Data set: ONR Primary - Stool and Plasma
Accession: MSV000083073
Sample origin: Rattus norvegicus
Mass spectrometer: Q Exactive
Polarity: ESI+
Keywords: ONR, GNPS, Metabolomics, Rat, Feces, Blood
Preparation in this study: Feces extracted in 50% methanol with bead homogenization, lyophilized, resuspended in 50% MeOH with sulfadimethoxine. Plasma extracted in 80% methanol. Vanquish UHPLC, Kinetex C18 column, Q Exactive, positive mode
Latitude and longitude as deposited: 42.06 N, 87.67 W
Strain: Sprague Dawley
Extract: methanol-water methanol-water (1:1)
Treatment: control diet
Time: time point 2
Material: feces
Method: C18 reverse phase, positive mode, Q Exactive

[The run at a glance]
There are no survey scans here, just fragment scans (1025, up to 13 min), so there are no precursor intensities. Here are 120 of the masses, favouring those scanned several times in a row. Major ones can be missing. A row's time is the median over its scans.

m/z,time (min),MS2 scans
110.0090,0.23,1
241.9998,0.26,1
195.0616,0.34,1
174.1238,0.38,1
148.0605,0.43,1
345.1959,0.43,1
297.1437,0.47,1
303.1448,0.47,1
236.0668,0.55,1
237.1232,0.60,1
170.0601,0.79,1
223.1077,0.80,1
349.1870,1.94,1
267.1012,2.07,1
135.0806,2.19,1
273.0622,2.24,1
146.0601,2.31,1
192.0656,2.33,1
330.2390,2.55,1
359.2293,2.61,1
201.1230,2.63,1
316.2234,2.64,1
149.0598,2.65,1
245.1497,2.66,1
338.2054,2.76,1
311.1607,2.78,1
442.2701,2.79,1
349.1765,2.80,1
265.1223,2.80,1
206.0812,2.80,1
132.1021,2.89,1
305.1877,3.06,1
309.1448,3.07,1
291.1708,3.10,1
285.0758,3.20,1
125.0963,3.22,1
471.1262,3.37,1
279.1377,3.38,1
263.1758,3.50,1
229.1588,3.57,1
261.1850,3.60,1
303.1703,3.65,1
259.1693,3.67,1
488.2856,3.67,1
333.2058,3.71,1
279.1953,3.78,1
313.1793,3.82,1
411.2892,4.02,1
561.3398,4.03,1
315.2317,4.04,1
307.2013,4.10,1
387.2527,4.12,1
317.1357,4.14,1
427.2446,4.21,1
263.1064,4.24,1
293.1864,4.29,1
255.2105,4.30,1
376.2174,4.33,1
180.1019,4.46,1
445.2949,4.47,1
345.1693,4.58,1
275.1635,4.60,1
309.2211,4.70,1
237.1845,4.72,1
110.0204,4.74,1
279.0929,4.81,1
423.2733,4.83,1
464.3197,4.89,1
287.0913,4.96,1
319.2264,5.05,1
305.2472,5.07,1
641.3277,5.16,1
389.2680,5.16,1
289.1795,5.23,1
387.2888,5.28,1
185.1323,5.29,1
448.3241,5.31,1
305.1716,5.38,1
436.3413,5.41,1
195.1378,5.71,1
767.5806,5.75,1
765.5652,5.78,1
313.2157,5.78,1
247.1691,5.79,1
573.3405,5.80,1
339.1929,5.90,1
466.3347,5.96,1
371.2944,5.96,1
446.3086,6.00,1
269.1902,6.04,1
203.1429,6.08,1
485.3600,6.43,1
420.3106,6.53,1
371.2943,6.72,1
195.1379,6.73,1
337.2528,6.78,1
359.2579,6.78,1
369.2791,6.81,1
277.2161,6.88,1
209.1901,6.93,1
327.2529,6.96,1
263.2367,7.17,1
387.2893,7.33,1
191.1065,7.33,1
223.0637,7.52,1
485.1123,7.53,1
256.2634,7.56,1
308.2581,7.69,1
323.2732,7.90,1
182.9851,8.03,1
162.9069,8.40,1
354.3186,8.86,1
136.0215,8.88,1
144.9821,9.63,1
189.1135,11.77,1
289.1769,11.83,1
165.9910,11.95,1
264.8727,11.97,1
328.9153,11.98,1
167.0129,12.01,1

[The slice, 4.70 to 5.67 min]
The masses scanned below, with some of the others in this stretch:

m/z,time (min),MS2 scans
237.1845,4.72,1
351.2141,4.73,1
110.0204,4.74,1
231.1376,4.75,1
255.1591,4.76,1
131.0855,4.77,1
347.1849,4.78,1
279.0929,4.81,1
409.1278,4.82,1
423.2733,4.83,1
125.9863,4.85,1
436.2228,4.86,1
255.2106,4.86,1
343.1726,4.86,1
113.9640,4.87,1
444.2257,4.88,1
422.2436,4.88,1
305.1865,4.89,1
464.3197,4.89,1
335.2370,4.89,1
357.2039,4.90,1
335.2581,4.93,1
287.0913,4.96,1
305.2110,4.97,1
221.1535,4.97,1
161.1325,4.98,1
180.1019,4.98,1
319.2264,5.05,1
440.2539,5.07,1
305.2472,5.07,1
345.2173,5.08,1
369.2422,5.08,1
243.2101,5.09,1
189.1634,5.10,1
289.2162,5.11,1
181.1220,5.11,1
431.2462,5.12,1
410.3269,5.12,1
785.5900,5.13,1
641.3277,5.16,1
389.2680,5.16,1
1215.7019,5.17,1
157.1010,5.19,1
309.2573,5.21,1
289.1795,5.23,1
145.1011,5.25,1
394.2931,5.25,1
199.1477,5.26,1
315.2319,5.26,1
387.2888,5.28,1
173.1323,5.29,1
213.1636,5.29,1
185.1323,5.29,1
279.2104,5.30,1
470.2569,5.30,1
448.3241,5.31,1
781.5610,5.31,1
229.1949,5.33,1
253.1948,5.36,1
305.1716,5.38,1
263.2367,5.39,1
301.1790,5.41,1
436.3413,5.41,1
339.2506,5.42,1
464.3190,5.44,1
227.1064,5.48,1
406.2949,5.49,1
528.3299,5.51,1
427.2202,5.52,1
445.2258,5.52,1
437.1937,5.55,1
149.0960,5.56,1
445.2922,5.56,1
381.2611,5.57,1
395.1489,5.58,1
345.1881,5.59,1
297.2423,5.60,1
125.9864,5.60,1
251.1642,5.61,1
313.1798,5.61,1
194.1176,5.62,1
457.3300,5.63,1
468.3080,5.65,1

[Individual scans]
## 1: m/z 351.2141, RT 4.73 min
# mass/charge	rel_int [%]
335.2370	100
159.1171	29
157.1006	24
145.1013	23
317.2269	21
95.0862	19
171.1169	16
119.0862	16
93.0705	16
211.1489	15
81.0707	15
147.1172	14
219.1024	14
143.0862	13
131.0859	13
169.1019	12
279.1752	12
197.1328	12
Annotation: Best ion formula, uncertain: C20H31O5+. Estimated probability 0.64.
Fragment ions: m/z 81.0707 C6H9+; m/z 93.0705 C7H9+; m/z 95.0862 C7H11+; m/z 119.0862 C9H11+; m/z 131.0859 C10H11+; m/z 143.0862 C11H11+; m/z 145.1013 C11H13+; m/z 147.1172 C11H15+; m/z 157.1006 C12H13+; m/z 159.1171 C12H15+; m/z 169.1019 C13H13+; m/z 171.1169 C13H15+; m/z 219.1024 C13H15O3+; m/z 279.1752 C20H23O+

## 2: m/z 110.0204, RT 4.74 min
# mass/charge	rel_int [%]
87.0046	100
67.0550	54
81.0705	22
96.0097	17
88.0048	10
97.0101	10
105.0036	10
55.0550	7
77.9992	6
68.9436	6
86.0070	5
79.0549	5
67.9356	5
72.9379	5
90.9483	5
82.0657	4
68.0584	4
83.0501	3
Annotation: Formula: undetermined. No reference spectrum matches.

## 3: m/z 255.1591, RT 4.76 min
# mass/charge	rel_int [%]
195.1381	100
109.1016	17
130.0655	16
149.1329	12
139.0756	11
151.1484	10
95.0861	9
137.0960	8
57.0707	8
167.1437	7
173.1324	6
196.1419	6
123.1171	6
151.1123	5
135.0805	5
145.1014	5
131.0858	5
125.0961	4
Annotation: Likely formula C14H22O4 ([M+H]+, ion C14H23O4+). Estimated probability 0.88.
Fragment ions: m/z 57.0707 C4H9+; m/z 95.0861 C7H11+; m/z 109.1016 C8H13+; m/z 123.1171 C9H15+; m/z 125.0961 C8H13O+; m/z 131.0858 C10H11+; m/z 135.0805 C9H11O+; m/z 137.0960 C9H13O+; m/z 139.0756 C8H11O2+; m/z 145.1014 C11H13+; m/z 149.1329 C11H17+; m/z 151.1123 C10H15O+; m/z 151.1484 C11H19+; m/z 167.1437 C11H19O+ (C3H4O3 lost); m/z 173.1324 C13H17+; m/z 195.1381 C12H19O2+ (C2H4O2 lost)

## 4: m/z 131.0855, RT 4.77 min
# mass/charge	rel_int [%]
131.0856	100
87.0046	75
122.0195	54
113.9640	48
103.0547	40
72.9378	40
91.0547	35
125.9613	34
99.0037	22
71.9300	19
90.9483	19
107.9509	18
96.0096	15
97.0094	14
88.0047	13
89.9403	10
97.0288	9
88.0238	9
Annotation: Mass differences fit C2H4 to 103.0547. Small ions: 103.0547 C8H7+, 91.0547 C7H7+. Formula: undetermined. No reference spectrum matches.

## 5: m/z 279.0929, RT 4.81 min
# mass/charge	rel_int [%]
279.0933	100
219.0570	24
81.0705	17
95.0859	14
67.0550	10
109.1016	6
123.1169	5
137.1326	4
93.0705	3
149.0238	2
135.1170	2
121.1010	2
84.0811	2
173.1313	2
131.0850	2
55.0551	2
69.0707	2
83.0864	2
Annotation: Ion formula C18H16OP+; adduct and structure open.

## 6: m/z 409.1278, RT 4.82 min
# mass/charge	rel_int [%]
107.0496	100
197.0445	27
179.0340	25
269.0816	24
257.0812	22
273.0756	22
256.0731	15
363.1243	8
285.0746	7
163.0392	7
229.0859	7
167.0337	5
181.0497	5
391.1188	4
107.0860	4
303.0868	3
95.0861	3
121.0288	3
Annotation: Ion formula C23H21O7+; adduct and structure open. Estimated probability 0.98.
Fragment ions: m/z 107.0496 C7H7O+; m/z 163.0392 C9H7O3+; m/z 167.0337 C8H7O4+; m/z 179.0340 C9H7O4+; m/z 181.0497 C9H9O4+; m/z 197.0445 C9H9O5+; m/z 229.0859 C14H13O3+; m/z 256.0731 C15H12O4+•; m/z 257.0812 C15H13O4+; m/z 269.0816 C16H13O4+; m/z 273.0756 C15H13O5+; m/z 363.1243 C22H19O5+ (CH2O2 lost); m/z 391.1188 C23H19O6+ (H2O lost)

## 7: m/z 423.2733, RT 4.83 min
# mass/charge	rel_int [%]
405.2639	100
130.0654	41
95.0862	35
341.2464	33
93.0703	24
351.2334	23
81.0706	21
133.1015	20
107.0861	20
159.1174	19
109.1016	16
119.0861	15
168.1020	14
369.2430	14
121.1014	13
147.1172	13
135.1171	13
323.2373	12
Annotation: Likely formula C24H38O6 ([M+H]+, ion C24H39O6+). This scan alone may not settle the call. Estimated probability 0.88.
Fragment ions: m/z 81.0706 C6H9+; m/z 93.0703 C7H9+; m/z 95.0862 C7H11+; m/z 107.0861 C8H11+; m/z 109.1016 C8H13+; m/z 119.0861 C9H11+; m/z 121.1014 C9H13+; m/z 133.1015 C10H13+; m/z 135.1171 C10H15+; m/z 147.1172 C11H15+; m/z 159.1174 C12H15+; m/z 323.2373 C23H31O+; m/z 351.2334 C24H31O2+; m/z 369.2430 C24H33O3+ (3 H2O lost); m/z 405.2639 C24H37O5+ (H2O lost)

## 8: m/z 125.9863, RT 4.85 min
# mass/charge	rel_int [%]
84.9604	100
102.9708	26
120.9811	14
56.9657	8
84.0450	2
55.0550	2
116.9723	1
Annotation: Likely calcium adduct ion: CaC3H4NO2+. Estimated probability 0.65.

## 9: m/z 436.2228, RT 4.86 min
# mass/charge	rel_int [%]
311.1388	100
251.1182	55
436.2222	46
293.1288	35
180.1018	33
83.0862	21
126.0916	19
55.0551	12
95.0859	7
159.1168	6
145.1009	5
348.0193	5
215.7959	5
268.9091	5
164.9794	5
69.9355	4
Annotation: Ranked ion formulas (unconfirmed): C25H30N3O4+, score 0.85. The first would be C25H29N3O4 as [M+H]+. If C25H30N3O4+: peaks explained: 311.1388 C18H19N2O3+, 293.1288 C18H17N2O2+, 251.1182 C16H15N2O+, 180.1018 C10H14NO2+, 159.1168 C12H15+, 145.1009 C11H13+, 126.0916 C7H12NO+, 95.0859 C7H11+, 83.0862 C6H11+, 55.0551 C4H7+. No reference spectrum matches.

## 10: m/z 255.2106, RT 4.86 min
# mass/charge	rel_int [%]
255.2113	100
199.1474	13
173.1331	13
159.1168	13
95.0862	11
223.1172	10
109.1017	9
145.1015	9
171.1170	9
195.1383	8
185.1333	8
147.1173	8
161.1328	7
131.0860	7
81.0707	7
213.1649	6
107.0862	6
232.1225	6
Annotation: Ion formula C19H27+; adduct and structure open. Estimated probability 1.00. Class: Steroids and steroid derivatives.
Fragment ions: m/z 81.0707 C6H9+; m/z 95.0862 C7H11+; m/z 107.0862 C8H11+; m/z 109.1017 C8H13+; m/z 131.0860 C10H11+; m/z 145.1015 C11H13+; m/z 147.1173 C11H15+; m/z 159.1168 C12H15+ (C7H12 lost); m/z 161.1328 C12H17+ (C7H10 lost); m/z 171.1170 C13H15+ (C6H12 lost); m/z 173.1331 C13H17+ (C6H10 lost); m/z 185.1333 C14H17+ (C5H10 lost); m/z 213.1649 C16H21+ (C3H6 lost); m/z 255.2113 C19H27+ (precursor)

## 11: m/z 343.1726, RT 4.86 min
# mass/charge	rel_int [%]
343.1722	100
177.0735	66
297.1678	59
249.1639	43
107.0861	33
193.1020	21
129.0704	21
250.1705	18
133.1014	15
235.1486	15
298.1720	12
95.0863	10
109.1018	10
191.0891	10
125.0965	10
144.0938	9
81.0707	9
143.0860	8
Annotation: Best ion formula, uncertain: C21H27O2S+. Estimated probability 0.58.
Fragment ions: m/z 81.0707 C6H9+; m/z 95.0863 C7H11+; m/z 107.0861 C8H11+; m/z 109.1018 C8H13+; m/z 125.0965 C8H13O+; m/z 129.0704 C10H9+; m/z 133.1014 C10H13+; m/z 143.0860 C11H11+; m/z 144.0938 C11H12+•; m/z 177.0735 C11H13S+; m/z 191.0891 C12H15S+; m/z 193.1020 C15H13+; m/z 235.1486 C18H19+; m/z 249.1639 C19H21+ (C2H6O2S lost); m/z 297.1678 C20H25S+ (CH2O2 lost); m/z 343.1722 C21H27O2S+ (precursor)

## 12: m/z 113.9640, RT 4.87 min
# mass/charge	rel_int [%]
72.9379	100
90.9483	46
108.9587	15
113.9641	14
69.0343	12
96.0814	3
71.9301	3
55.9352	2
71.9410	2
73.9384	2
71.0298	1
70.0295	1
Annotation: Likely iron adduct ion: FeC2H4NO+. Estimated probability 0.97.

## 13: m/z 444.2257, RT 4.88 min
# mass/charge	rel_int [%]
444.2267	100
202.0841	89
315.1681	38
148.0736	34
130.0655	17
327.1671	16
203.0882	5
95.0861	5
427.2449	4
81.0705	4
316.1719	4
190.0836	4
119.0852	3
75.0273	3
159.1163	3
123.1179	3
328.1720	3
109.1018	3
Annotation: Best ion formula, uncertain: C25H31N3NaO3+. Estimated probability 0.89.
Fragment ions: m/z 81.0705 C6H9+; m/z 95.0861 C7H11+; m/z 130.0655 C9H8N+; m/z 148.0736 C7H11NNaO+; m/z 190.0836 C9H13NNaO2+; m/z 202.0841 C10H13NNaO2+; m/z 315.1681 C16H24N2NaO3+; m/z 444.2267 C25H31N3NaO3+ (precursor)

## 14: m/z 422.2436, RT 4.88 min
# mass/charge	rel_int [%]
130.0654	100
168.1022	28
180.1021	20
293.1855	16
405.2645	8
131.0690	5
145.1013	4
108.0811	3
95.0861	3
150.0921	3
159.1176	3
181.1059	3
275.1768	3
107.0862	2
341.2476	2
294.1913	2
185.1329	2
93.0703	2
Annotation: Likely formula C25H31N3O3 ([M+H]+, ion C25H32N3O3+). Estimated probability 0.88.
Fragment ions: m/z 130.0654 C9H8N+; m/z 168.1022 C9H14NO2+; m/z 180.1021 C10H14NO2+

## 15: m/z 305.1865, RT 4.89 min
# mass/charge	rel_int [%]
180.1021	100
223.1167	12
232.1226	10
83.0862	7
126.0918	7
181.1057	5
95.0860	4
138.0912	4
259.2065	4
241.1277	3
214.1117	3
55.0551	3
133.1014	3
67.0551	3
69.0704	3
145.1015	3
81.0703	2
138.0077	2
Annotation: Best ion formula, uncertain: C17H25N2O3+. This scan alone may not settle the call. Estimated probability 0.64.
Fragment ions: m/z 83.0862 C6H11+; m/z 95.0860 C7H11+; m/z 126.0918 C7H12NO+; m/z 138.0912 C8H12NO+; m/z 180.1021 C10H14NO2+

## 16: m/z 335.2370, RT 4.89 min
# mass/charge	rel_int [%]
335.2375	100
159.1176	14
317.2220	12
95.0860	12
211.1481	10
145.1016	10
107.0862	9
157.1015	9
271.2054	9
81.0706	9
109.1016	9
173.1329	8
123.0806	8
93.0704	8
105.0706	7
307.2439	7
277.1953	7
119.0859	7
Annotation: Best ion formula, uncertain: C24H31O+. Estimated probability 0.77.
Fragment ions: m/z 81.0706 C6H9+; m/z 93.0704 C7H9+; m/z 95.0860 C7H11+; m/z 105.0706 C8H9+; m/z 107.0862 C8H11+; m/z 109.1016 C8H13+; m/z 119.0859 C9H11+; m/z 123.0806 C8H11O+; m/z 145.1016 C11H13+; m/z 157.1015 C12H13+; m/z 159.1176 C12H15+; m/z 173.1329 C13H17+; m/z 211.1481 C16H19+; m/z 271.2054 C19H27O+ (C5H4 lost); m/z 277.1953 C21H25+ (C3H6O lost); m/z 307.2439 C23H31+ (CO lost); m/z 335.2375 C24H31O+ (precursor)

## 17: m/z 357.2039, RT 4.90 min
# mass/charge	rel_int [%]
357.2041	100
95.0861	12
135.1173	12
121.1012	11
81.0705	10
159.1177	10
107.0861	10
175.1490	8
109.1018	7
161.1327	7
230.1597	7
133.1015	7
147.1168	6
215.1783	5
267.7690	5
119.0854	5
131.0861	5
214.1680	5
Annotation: Likely formula C20H30O4 ([M+Na]+, ion C20H30NaO4+). Estimated probability 0.71.
Fragment ions: m/z 81.0705 C6H9+; m/z 95.0861 C7H11+; m/z 107.0861 C8H11+; m/z 109.1018 C8H13+; m/z 119.0854 C9H11+; m/z 121.1012 C9H13+; m/z 131.0861 C10H11+; m/z 133.1015 C10H13+; m/z 135.1173 C10H15+; m/z 147.1168 C11H15+; m/z 159.1177 C12H15+; m/z 161.1327 C12H17+; m/z 175.1490 C13H19+; m/z 357.2041 C20H30NaO4+ (precursor)

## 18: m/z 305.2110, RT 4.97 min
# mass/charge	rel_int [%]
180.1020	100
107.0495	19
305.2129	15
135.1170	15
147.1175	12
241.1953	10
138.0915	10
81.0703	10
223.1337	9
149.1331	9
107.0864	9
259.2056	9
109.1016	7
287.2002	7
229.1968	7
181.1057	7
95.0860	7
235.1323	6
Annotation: Likely formula C19H28O3 ([M+H]+, ion C19H29O3+). Much of the strong signal is not assigned to this ion.

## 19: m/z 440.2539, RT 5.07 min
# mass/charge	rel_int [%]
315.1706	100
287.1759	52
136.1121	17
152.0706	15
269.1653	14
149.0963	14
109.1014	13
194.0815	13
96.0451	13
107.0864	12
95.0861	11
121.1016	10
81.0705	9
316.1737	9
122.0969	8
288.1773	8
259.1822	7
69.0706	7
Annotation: Best ion formula, uncertain: C25H34N3O4+. Another ion of the same compound would help confirm this. Estimated probability 0.58.
Fragment ions: m/z 69.0706 C5H9+; m/z 81.0705 C6H9+; m/z 95.0861 C7H11+; m/z 96.0451 C5H6NO+; m/z 107.0864 C8H11+; m/z 109.1014 C8H13+; m/z 121.1016 C9H13+; m/z 122.0969 C8H12N+; m/z 136.1121 C9H14N+; m/z 149.0963 C10H13O+; m/z 152.0706 C8H10NO2+; m/z 194.0815 C10H12NO3+; m/z 269.1653 C17H21N2O+; m/z 287.1759 C17H23N2O2+; m/z 315.1706 C18H23N2O3+

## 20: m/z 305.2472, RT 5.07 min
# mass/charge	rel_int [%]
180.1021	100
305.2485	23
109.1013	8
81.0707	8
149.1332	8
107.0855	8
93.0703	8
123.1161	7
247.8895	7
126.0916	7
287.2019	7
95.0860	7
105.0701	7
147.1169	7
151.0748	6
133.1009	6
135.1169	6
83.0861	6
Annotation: Ion formula C20H33O2+; adduct and structure open. Much of the strong signal is not assigned to this ion.

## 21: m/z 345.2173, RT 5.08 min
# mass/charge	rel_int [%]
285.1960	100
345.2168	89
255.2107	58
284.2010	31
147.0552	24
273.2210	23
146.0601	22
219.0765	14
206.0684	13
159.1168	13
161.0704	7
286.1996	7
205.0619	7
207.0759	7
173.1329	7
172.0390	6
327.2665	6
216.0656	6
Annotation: Likely formula C20H28N2O3 ([M+H]+, ion C20H29N2O3+). This scan alone may not settle the call. Estimated probability 0.79.
Fragment ions: m/z 146.0601 C9H8NO+; m/z 147.0552 C8H7N2O+; m/z 159.1168 C12H15+; m/z 161.0704 C9H9N2O+; m/z 172.0390 C10H6NO2+; m/z 173.1329 C13H17+; m/z 205.0619 C10H9N2O3+; m/z 206.0684 C10H10N2O3+•; m/z 207.0759 C10H11N2O3+; m/z 216.0656 C12H10NO3+; m/z 219.0765 C11H11N2O3+; m/z 255.2107 C19H27+ (CH2N2O3 lost); m/z 273.2210 C19H29O+ (CN2O2 lost); m/z 284.2010 C19H26NO+ (CH3NO2 lost); m/z 285.1960 C18H25N2O+ (C2H4O2 lost); m/z 345.2168 C20H29N2O3+ (precursor)

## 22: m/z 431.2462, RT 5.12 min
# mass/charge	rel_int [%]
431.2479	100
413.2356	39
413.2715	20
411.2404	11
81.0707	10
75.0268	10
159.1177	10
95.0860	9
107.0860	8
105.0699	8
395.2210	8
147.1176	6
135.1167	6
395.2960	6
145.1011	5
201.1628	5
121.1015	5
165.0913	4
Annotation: Mass differences fit HF to 411.2404. Small ions: 159.1177 C12H15+, 147.1176 C11H15+, 145.1011 C11H13+, 135.1167 C10H15+, 121.1015 C9H13+, 107.0860 C8H11+, 105.0699 C8H9+, 95.0860 C7H11+. Formula: undetermined. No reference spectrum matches.

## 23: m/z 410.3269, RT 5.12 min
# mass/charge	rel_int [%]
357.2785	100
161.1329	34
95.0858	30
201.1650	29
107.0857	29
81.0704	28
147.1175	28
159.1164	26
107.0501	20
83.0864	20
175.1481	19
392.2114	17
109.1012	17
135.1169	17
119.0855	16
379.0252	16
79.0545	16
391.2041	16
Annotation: Likely ChenoDeoxyCholic acid, CC(CCC(=O)O)C1CCC2C3C(O)CC4CC(O)CCC4(C)C3CCC12C or a close isomer (C24H40O4, [M+NH4]+). Estimated probability 0.82. Class: Steroids and steroid derivatives.
Fragment ions: m/z 79.0545 C6H7+; m/z 81.0704 C6H9+; m/z 83.0864 C6H11+; m/z 95.0858 C7H11+; m/z 107.0501 C7H7O+; m/z 107.0857 C8H11+; m/z 109.1012 C8H13+; m/z 119.0855 C9H11+; m/z 135.1169 C10H15+; m/z 147.1175 C11H15+; m/z 159.1164 C12H15+; m/z 161.1329 C12H17+; m/z 175.1481 C13H19+; m/z 201.1650 C15H21+; m/z 357.2785 C24H37O2+ (2 H2O + NH3 lost)

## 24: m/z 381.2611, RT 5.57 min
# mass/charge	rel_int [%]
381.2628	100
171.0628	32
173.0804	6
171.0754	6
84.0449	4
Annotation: Best ion formula, uncertain: C20H38NaO5+. This scan alone may not settle the call. Estimated probability 0.74.
Fragment ions: m/z 171.0628 C6H12NaO4+; m/z 173.0804 C8H13O4+; m/z 381.2628 C20H38NaO5+ (precursor)

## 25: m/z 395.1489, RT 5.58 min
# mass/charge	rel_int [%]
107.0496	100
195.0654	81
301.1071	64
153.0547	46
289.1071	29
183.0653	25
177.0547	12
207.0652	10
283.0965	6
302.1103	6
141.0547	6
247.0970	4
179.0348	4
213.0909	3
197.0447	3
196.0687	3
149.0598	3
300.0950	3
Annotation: Tentatively COc1cc(O)c(Cc2ccccc2O)c(O)c1C(=O)CCc1ccc(O)cc1 (C23H22O6, [M+H]+). Estimated probability 0.59. Class: Diarylheptanoids.
Fragment ions: m/z 107.0496 C7H7O+; m/z 141.0547 C7H9O3+; m/z 153.0547 C8H9O3+; m/z 177.0547 C10H9O3+; m/z 183.0653 C9H11O4+; m/z 195.0654 C10H11O4+; m/z 207.0652 C11H11O4+; m/z 247.0970 C14H15O4+; m/z 283.0965 C17H15O4+; m/z 289.1071 C16H17O5+; m/z 301.1071 C17H17O5+ (C6H6O lost)
Ranked candidates for C23H22O6 [M+H]+: COc1cc(O)c(Cc2ccccc2O)c(O)c1C(=O)CCc1ccc(O)cc1, p=0.59; something else, p=0.41

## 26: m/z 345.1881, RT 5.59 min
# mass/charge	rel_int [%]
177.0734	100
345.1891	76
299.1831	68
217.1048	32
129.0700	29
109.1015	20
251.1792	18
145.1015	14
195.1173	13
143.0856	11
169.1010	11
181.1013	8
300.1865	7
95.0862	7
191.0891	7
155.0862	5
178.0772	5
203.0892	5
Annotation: Likely formula C21H28O2S ([M+H]+, ion C21H29O2S+). Estimated probability 0.88. Class: Prenol lipids.
Fragment ions: m/z 95.0862 C7H11+; m/z 109.1015 C8H13+; m/z 129.0700 C10H9+; m/z 143.0856 C11H11+; m/z 145.1015 C11H13+; m/z 155.0862 C12H11+; m/z 169.1010 C13H13+; m/z 177.0734 C11H13S+; m/z 181.1013 C14H13+; m/z 191.0891 C12H15S+; m/z 195.1173 C15H15+; m/z 203.0892 C13H15S+; m/z 217.1048 C14H17S+; m/z 251.1792 C19H23+ (C2H6O2S lost); m/z 299.1831 C20H27S+ (CH2O2 lost); m/z 345.1891 C21H29O2S+ (precursor)

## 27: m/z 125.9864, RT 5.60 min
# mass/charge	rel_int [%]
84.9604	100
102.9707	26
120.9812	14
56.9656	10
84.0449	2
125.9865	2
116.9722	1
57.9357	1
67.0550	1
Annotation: Likely calcium adduct ion: CaC3H4NO2+. Estimated probability 0.65.

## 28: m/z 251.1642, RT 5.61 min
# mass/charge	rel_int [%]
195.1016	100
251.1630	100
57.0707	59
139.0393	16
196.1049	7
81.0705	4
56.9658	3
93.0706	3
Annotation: Mass differences fit C4H8 to 195.1016. Small ions: 139.0393 C7H7O3+. Formula: undetermined. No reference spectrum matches.

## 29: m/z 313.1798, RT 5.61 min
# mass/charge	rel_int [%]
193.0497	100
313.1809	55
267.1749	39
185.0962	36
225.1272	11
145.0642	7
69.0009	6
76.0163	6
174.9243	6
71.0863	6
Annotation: Ion formula C20H25O3+; adduct and structure open.

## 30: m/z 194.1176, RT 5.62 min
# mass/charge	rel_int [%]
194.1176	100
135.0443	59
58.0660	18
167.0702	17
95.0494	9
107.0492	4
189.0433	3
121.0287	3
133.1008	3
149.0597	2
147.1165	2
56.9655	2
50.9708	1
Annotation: Tentatively (4-carboxyphenyl)methyl-trimethylazanium, C[N+](C)(C)Cc1ccc(C(=O)O)cc1 (C11H16NO2, [M]+). Estimated probability 0.54.
Fragment ions: m/z 58.0660 C3H8N+; m/z 95.0494 C6H7O+ (C5H9NO lost); m/z 107.0492 C7H7O+ (C4H9NO lost); m/z 121.0287 C7H5O2+ (C4H11N lost); m/z 133.1008 C10H13+ (CH3NO2 lost); m/z 135.0443 C8H7O2+ (C3H9N lost); m/z 149.0597 C9H9O2+ (C2H7N lost); m/z 194.1176 C11H16NO2+ (precursor)
Ranked candidates for C11H16NO2 [M]+: (4-carboxyphenyl)methyl-trimethylazanium, C[N+](C)(C)Cc1ccc(C(=O)O)cc1, p=0.54; (3-carboxyphenyl)methyl-trimethylazanium, C[N+](C)(C)Cc1cccc(C(=O)O)c1, p=0.06; something else, p=0.40

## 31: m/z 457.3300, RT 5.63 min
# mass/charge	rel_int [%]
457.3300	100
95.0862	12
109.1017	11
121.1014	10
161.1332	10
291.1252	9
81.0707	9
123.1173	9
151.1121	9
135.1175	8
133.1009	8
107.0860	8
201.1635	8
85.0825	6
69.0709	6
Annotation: Best ion formula, uncertain: C29H45O4+. Estimated probability 0.77.
Fragment ions: m/z 69.0709 C5H9+; m/z 81.0707 C6H9+; m/z 95.0862 C7H11+; m/z 107.0860 C8H11+; m/z 109.1017 C8H13+; m/z 121.1014 C9H13+; m/z 123.1173 C9H15+; m/z 133.1009 C10H13+; m/z 135.1175 C10H15+; m/z 151.1121 C10H15O+; m/z 161.1332 C12H17+; m/z 201.1635 C15H21+; m/z 457.3300 C29H45O4+ (precursor)
Ranked candidates: CC(=O)CCCC(C(=O)O)C1CCC2(C)C3=C(CCC12C)C1(C)CCC(=O)C(C)(C)C1CC3 as [M+H]+, p=0.10; CC(C)=CCCC1=C2C(CC3(C)C2CC(O)C2C4(C)CCC(O)C(C)C4CCC23C)OC1=O as [M+H]+, p=0.09; 16-Desacetylfusidic acid, CC(C)=CCCC(C(=O)O)=C1C(O)CC2(C)C1CC(O)C1C3(C)CCC(O)C(C)C3CCC12C as [M+H-H2O]+, p=0.07; something else, p=0.74

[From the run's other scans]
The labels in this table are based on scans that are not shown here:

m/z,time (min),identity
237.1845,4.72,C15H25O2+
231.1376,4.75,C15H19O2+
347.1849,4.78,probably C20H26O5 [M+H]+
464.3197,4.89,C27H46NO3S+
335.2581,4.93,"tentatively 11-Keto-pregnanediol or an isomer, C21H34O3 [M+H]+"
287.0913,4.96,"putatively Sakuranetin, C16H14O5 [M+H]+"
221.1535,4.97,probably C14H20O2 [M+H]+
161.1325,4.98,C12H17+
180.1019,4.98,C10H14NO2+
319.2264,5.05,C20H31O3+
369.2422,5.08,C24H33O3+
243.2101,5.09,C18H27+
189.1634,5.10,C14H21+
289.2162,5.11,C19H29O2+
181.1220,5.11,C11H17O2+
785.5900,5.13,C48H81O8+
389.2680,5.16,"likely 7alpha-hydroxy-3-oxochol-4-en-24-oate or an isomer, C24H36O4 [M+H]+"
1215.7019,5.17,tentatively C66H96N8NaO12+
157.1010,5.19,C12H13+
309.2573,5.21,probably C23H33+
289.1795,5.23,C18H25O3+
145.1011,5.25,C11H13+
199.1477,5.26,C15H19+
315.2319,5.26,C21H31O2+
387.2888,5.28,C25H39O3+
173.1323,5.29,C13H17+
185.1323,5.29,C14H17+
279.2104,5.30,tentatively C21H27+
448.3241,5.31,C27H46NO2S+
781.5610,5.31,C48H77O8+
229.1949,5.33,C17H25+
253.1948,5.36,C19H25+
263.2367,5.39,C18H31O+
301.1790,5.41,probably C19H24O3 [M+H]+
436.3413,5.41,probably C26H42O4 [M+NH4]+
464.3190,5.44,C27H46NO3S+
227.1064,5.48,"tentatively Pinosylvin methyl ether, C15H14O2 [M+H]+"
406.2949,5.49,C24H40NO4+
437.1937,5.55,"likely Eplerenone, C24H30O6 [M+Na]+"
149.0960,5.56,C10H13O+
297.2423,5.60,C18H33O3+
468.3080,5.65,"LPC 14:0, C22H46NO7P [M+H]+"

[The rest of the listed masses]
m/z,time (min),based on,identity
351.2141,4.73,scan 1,tentatively C20H31O5+
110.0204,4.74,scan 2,unknown
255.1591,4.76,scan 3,probably C14H22O4 [M+H]+
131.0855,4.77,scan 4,unknown
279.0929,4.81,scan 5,probably C18H16OP+
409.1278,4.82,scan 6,C23H21O7+
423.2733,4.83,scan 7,probably C24H38O6 [M+H]+
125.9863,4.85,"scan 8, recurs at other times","probably a calcium adduct ion (perhaps background, or a peak's tail)"
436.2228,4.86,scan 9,unknown
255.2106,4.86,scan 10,C19H27+
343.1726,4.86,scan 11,tentatively C21H27O2S+
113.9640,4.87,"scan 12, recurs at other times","probably an iron adduct ion (perhaps background, or a peak's tail)"
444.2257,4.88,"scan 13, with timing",probably [M+Na]+ of the molecule that gives 422.2436 (C25H31N3O3)
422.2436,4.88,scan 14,probably C25H31N3O3 [M+H]+
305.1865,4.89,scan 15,tentatively C17H25N2O3+
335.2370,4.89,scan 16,tentatively C24H31O+
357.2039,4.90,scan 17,probably C20H30O4 [M+Na]+
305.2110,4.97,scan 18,probably C19H28O3 [M+H]+ (the spectrum may be mixed)
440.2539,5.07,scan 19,tentatively C25H34N3O4+
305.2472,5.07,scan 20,probably C20H33O2+ (the spectrum may be mixed)
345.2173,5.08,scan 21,probably C20H28N2O3 [M+H]+
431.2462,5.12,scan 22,unknown
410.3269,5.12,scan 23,"likely ChenoDeoxyCholic acid or an isomer, C24H40O4 [M+NH4]+"
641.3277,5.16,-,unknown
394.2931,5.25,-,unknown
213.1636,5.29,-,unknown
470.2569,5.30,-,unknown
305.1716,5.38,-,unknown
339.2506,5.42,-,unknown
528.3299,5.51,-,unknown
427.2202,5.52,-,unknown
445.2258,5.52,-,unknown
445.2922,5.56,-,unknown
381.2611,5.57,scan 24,tentatively C20H38NaO5+
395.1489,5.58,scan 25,"tentatively COc1cc(O)c(Cc2ccccc2O)c(O)c1C(=O)CCc1ccc(O)cc1, C23H22O6 [M+H]+"
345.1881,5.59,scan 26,probably C21H28O2S [M+H]+
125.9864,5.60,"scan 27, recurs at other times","probably a calcium adduct ion (perhaps background, or a peak's tail)"
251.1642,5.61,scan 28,unknown
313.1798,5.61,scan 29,probably C20H25O3+
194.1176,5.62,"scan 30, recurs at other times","tentatively (4-carboxyphenyl)methyl-trimethylazanium, C11H16NO2 [M]+, usually a lab contaminant (perhaps background, or a peak's tail)"
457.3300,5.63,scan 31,tentatively C29H45O4+

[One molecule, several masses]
- At 4.88 min, 2 masses probably come from one molecule, C25H31N3O3: 422.2436 [M+H]+ and 444.2257 [M+Na]+.